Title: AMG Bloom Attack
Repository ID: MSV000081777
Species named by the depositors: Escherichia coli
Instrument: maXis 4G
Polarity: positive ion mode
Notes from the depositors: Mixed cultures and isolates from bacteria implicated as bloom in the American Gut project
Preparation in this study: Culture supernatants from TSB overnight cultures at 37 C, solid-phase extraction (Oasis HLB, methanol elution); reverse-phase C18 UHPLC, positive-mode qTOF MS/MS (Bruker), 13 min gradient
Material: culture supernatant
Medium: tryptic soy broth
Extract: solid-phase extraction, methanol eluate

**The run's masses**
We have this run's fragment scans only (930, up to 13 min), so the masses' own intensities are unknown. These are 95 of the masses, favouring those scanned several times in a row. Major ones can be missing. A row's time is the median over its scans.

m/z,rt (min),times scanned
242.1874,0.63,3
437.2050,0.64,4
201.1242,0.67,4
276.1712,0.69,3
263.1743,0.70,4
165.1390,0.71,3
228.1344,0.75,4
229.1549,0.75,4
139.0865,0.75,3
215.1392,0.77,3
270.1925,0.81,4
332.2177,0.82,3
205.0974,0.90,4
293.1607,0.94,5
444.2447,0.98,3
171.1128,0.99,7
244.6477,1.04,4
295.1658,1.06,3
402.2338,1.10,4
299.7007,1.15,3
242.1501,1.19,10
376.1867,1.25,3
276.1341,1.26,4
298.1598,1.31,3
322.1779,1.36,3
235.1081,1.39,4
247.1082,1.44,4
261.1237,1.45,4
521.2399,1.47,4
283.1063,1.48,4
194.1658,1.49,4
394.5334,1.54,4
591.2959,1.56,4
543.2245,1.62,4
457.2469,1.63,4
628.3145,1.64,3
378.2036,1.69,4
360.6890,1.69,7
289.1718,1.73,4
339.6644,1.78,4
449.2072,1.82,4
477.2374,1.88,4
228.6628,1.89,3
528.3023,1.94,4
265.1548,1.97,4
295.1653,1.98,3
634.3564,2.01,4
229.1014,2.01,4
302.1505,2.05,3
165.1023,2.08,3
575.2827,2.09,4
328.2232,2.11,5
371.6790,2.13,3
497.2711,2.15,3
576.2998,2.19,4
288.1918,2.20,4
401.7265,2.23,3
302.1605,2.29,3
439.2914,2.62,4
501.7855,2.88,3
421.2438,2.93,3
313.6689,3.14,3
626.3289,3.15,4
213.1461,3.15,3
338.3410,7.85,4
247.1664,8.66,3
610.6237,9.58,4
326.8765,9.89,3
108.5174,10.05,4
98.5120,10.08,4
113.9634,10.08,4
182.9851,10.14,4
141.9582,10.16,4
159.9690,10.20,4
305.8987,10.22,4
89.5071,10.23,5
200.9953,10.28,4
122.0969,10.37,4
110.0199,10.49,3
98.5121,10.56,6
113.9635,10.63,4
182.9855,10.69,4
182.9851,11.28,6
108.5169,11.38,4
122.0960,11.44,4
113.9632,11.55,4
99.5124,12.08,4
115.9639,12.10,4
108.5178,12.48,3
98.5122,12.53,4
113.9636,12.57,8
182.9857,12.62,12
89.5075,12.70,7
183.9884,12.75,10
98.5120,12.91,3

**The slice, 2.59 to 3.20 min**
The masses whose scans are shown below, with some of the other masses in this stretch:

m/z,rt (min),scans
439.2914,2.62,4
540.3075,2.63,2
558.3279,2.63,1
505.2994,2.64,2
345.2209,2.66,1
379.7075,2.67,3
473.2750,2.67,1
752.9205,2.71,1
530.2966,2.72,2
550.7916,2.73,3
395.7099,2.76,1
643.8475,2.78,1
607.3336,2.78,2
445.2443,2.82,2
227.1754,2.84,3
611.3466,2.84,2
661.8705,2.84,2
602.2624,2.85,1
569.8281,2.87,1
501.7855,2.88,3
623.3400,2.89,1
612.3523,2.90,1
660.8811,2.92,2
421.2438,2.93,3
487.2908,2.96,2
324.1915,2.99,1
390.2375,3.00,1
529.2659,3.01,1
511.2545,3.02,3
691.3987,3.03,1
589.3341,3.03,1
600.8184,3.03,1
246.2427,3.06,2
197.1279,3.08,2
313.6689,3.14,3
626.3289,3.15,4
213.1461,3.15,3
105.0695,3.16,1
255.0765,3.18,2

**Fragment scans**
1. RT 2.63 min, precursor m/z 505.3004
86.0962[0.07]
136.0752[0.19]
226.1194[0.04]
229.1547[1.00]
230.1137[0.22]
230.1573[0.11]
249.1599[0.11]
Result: C26H41N4O6+; most likely C26H40N4O6 as [M+H]+. No structure assigned.
Annotated peaks: 249.1599 = C14H21N2O2+; 230.1137 = C9H16N3O4+; 229.1547 = C11H21N2O3+; 136.0752 = C8H10NO+; 86.0962 = C5H12N+

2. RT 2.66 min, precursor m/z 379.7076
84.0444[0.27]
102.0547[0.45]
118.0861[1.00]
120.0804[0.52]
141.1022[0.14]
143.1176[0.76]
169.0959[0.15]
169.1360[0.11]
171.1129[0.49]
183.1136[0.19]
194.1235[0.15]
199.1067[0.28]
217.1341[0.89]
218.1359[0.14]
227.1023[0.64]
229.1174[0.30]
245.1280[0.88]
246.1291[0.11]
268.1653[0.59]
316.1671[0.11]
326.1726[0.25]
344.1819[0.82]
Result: Fragments with one fitting formula: 118.0861 C5H12NO2+, 102.0547 C4H8NO2+, 84.0444 C4H6NO+. Often a marker: 84.0444 (glutamate or glutamine fragment); isomers are possible.

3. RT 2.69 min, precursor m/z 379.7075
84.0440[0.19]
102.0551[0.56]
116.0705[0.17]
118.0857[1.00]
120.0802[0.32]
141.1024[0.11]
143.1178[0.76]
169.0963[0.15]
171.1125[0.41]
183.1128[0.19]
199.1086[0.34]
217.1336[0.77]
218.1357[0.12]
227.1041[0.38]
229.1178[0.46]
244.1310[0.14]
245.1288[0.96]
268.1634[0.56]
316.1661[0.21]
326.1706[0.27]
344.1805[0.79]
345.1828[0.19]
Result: Fragments with one fitting formula: 118.0857 C5H12NO2+, 116.0705 C5H10NO2+, 102.0551 C4H8NO2+.

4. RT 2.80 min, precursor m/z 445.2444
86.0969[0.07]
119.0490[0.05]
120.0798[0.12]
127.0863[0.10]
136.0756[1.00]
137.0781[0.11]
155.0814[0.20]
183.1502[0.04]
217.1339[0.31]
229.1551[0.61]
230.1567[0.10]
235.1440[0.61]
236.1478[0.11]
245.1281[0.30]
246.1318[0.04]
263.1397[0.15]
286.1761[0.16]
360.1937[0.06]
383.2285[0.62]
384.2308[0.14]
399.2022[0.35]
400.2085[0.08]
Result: Precursor loses C2H6O to 399.2022. Fragments with one fitting formula: 86.0969 C5H12N+. Tentative formulas, best first: C23H33N4O5+ 0.10.

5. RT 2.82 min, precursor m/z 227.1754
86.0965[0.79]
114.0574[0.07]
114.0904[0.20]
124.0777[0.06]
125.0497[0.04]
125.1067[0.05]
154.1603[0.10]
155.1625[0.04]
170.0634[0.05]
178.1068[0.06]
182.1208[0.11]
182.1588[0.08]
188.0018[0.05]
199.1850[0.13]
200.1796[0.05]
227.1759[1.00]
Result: C12H23N2O2+; most likely C12H22N2O2 as [M+H]+. No structure assigned. Class: Carboxylic acids and derivatives. This scan alone may not settle the call.
Chance of each structure for C12H22N2O2 [M+H]+: Cyclo(L-leucyl-leucyl), CC(C)CC1NC(=O)C(CC(C)C)NC1=O, p=0.30; Cyclo-(Leu-Ile), CCC(C)C1N=C(O)C(CC(C)C)N=C1O, p=0.09; cyclo(L-isoleucyl-isoleucyl), CCC(C)C1NC(=O)C(C(C)CC)NC1=O, p=0.05; other, p=0.56
Annotated peaks: 227.1759 = precursor; 154.1603 = C10H20N+ loss of C2H3NO2; 125.1067 = C7H13N2+ loss of C5H10O2; 114.0904 = C6H12NO+ loss of C6H11NO; 86.0965 = C5H12N+ loss of C7H11NO2

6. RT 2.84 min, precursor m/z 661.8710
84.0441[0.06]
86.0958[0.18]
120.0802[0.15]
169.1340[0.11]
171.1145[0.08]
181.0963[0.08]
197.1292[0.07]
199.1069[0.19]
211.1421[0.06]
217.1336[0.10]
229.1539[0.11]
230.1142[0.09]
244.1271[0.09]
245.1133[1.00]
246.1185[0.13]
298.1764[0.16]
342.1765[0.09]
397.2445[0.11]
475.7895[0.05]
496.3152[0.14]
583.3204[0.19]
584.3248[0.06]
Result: Fragments with one fitting formula: 86.0958 C5H12N+. Often a marker: 86.0958 (leucine or isoleucine immonium); isomers are possible.

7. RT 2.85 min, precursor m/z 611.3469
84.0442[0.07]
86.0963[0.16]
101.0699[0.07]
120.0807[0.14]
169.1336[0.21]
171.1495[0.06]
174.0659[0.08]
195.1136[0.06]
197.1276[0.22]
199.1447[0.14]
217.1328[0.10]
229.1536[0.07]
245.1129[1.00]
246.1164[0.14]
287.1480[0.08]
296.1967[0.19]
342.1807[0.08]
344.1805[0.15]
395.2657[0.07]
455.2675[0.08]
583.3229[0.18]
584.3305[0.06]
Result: Fragments with one fitting formula: 120.0807 C8H10N+, 101.0699 C4H9N2O+, 86.0963 C5H12N+. Often a marker: 86.0963 (leucine or isoleucine immonium); isomers are possible.

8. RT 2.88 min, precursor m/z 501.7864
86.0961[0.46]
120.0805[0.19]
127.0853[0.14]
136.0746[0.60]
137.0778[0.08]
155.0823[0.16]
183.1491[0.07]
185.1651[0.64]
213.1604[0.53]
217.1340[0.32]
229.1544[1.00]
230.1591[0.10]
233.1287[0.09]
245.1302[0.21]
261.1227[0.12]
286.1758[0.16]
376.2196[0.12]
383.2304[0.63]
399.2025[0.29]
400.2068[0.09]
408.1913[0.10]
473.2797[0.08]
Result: Fragments with one fitting formula: 86.0961 C5H12N+. Often a marker: 86.0961 (leucine or isoleucine immonium); isomers are possible.

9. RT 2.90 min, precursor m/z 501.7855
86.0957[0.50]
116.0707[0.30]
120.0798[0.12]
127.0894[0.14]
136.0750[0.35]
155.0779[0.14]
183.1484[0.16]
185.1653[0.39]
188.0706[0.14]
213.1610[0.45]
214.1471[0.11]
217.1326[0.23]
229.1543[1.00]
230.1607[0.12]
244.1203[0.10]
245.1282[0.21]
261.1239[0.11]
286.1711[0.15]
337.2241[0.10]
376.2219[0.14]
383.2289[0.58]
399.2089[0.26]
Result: Fragments with one fitting formula: 116.0707 C5H10NO2+, 86.0957 C5H12N+. Often a marker: 86.0957 (leucine or isoleucine immonium); isomers are possible.

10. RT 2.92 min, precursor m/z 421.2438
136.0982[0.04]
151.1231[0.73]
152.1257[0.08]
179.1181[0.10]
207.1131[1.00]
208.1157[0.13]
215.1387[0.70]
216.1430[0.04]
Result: C21H33N4O5+; most likely C21H32N4O5 as [M+H]+. No structure assigned. Class: Carboxylic acids and derivatives.
Annotated peaks: 215.1387 = C10H19N2O3+; 207.1131 = C11H15N2O2+; 179.1181 = C10H15N2O+; 151.1231 = C9H15N2+

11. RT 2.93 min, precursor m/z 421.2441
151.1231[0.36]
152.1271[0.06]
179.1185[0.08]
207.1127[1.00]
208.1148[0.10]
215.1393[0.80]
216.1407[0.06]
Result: C21H33N4O5+; most likely C21H32N4O5 as [M+H]+. No structure assigned. Class: Carboxylic acids and derivatives.
Annotated peaks: 215.1393 = C10H19N2O3+; 207.1127 = C11H15N2O2+; 179.1185 = C10H15N2O+; 151.1231 = C9H15N2+

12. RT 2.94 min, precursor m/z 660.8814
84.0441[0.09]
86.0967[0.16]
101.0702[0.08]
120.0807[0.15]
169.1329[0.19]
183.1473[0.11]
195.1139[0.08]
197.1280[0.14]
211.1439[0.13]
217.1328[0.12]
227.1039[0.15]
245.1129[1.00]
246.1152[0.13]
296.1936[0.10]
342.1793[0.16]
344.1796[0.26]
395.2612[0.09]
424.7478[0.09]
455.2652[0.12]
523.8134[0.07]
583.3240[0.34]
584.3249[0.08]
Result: Fragments with one fitting formula: 120.0807 C8H10N+, 101.0702 C4H9N2O+, 86.0967 C5H12N+. Often a marker: 86.0967 (leucine or isoleucine immonium); isomers are possible.

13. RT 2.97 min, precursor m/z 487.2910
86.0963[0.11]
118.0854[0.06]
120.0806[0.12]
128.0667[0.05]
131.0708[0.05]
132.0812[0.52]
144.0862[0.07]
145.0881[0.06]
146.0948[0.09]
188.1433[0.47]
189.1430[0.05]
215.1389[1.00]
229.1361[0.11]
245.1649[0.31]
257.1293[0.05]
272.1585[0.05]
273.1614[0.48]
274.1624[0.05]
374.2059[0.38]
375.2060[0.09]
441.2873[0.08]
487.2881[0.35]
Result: C26H39N4O5+; most likely C26H38N4O5 as [M+H]+. No structure assigned.
Annotated peaks: 487.2881 = precursor; 441.2873 = C25H37N4O3+ loss of CH2O2; 375.2060 = C24H27N2O2+; 374.2059 = C20H28N3O4+ loss of C6H11NO; 273.1614 = C16H21N2O2+; 272.1585 = C12H22N3O4+; 245.1649 = C15H21N2O+; 215.1389 = C10H19N2O3+; 188.1433 = C13H18N+; 146.0948 = C10H12N+; 132.0812 = C9H10N+; 131.0708 = C6H11O3+; 120.0806 = C8H10N+; 118.0854 = C5H12NO2+; 86.0963 = C5H12N+

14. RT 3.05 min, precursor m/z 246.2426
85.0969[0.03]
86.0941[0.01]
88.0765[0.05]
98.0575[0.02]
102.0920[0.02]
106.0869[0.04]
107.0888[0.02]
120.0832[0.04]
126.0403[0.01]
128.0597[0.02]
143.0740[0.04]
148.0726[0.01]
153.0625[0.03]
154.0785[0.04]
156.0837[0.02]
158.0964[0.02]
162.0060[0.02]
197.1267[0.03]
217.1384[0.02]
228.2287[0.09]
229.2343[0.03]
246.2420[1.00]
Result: Ion formula probably C14H32NO2+.

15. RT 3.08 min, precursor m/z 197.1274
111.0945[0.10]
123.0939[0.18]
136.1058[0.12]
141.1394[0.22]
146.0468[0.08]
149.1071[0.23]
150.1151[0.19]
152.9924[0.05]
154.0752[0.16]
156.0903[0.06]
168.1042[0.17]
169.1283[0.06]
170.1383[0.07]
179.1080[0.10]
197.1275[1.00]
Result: Ion formula probably C10H17N2O2+. This scan alone may not settle the call.

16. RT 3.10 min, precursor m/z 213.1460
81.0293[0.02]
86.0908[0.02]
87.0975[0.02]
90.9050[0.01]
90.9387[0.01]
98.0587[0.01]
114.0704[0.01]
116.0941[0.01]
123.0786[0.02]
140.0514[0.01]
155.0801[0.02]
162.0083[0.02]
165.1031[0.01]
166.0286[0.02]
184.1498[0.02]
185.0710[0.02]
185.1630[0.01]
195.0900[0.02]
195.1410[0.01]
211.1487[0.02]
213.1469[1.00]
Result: Ion formula C10H22NaO3+; adduct and structure open. This ion alone may not settle the call.

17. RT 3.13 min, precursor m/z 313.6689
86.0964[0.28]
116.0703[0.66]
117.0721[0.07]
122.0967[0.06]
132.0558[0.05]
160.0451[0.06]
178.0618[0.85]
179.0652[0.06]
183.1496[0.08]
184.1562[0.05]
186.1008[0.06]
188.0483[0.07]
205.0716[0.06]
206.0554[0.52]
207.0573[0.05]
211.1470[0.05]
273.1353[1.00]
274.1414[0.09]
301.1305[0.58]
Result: Fragments with one fitting formula: 86.0964 C5H12N+. Often a marker: 86.0964 (leucine or isoleucine immonium); isomers are possible.

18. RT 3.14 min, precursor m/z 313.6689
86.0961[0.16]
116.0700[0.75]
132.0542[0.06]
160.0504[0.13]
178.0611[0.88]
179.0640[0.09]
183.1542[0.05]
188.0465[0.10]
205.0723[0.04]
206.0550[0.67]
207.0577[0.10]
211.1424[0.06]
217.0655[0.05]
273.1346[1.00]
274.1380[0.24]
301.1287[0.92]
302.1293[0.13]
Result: Fragments with one fitting formula: 86.0961 C5H12N+. Often a marker: 86.0961 (leucine or isoleucine immonium); isomers are possible.

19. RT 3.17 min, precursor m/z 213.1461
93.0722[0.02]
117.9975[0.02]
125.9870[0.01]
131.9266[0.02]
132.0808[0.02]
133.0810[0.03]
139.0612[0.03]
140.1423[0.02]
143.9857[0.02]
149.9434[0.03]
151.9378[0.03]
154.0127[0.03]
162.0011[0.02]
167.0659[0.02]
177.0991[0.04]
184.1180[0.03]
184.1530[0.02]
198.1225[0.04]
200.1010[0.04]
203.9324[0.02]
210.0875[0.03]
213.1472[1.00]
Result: Ion formula probably C10H22NaO3+. This ion alone may not settle the call.

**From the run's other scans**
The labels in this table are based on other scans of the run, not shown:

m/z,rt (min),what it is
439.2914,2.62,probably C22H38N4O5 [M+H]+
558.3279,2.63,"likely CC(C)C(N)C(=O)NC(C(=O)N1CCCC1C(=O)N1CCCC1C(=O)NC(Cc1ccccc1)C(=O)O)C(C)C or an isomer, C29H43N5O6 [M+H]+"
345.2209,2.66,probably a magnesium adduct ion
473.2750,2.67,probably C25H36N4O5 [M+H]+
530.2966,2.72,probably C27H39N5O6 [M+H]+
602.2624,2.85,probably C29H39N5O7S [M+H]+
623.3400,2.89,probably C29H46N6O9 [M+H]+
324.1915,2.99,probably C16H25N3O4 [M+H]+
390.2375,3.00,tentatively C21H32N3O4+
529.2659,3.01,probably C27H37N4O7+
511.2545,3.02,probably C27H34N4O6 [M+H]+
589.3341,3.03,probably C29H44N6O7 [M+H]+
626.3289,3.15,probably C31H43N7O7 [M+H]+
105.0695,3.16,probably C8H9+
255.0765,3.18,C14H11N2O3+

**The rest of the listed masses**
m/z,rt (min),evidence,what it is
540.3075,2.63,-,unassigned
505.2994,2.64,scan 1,probably C26H40N4O6 [M+H]+
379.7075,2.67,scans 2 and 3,unassigned
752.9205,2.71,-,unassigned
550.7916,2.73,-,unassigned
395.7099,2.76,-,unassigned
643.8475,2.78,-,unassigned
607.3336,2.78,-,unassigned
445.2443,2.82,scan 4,unassigned
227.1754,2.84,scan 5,probably C12H22N2O2 [M+H]+
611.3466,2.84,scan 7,unassigned
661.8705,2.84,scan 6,unassigned
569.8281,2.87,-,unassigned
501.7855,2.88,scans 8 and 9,unassigned
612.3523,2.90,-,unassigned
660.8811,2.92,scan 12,unassigned
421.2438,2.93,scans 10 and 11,probably C21H32N4O5 [M+H]+
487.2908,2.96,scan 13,probably C26H38N4O5 [M+H]+
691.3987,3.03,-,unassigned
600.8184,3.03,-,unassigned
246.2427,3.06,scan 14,tentatively C14H32NO2+
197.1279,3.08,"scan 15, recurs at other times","tentatively C10H17N2O2+ (perhaps background, or a peak's tail)"
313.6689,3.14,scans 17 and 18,unassigned
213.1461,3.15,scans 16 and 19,probably C10H22NaO3+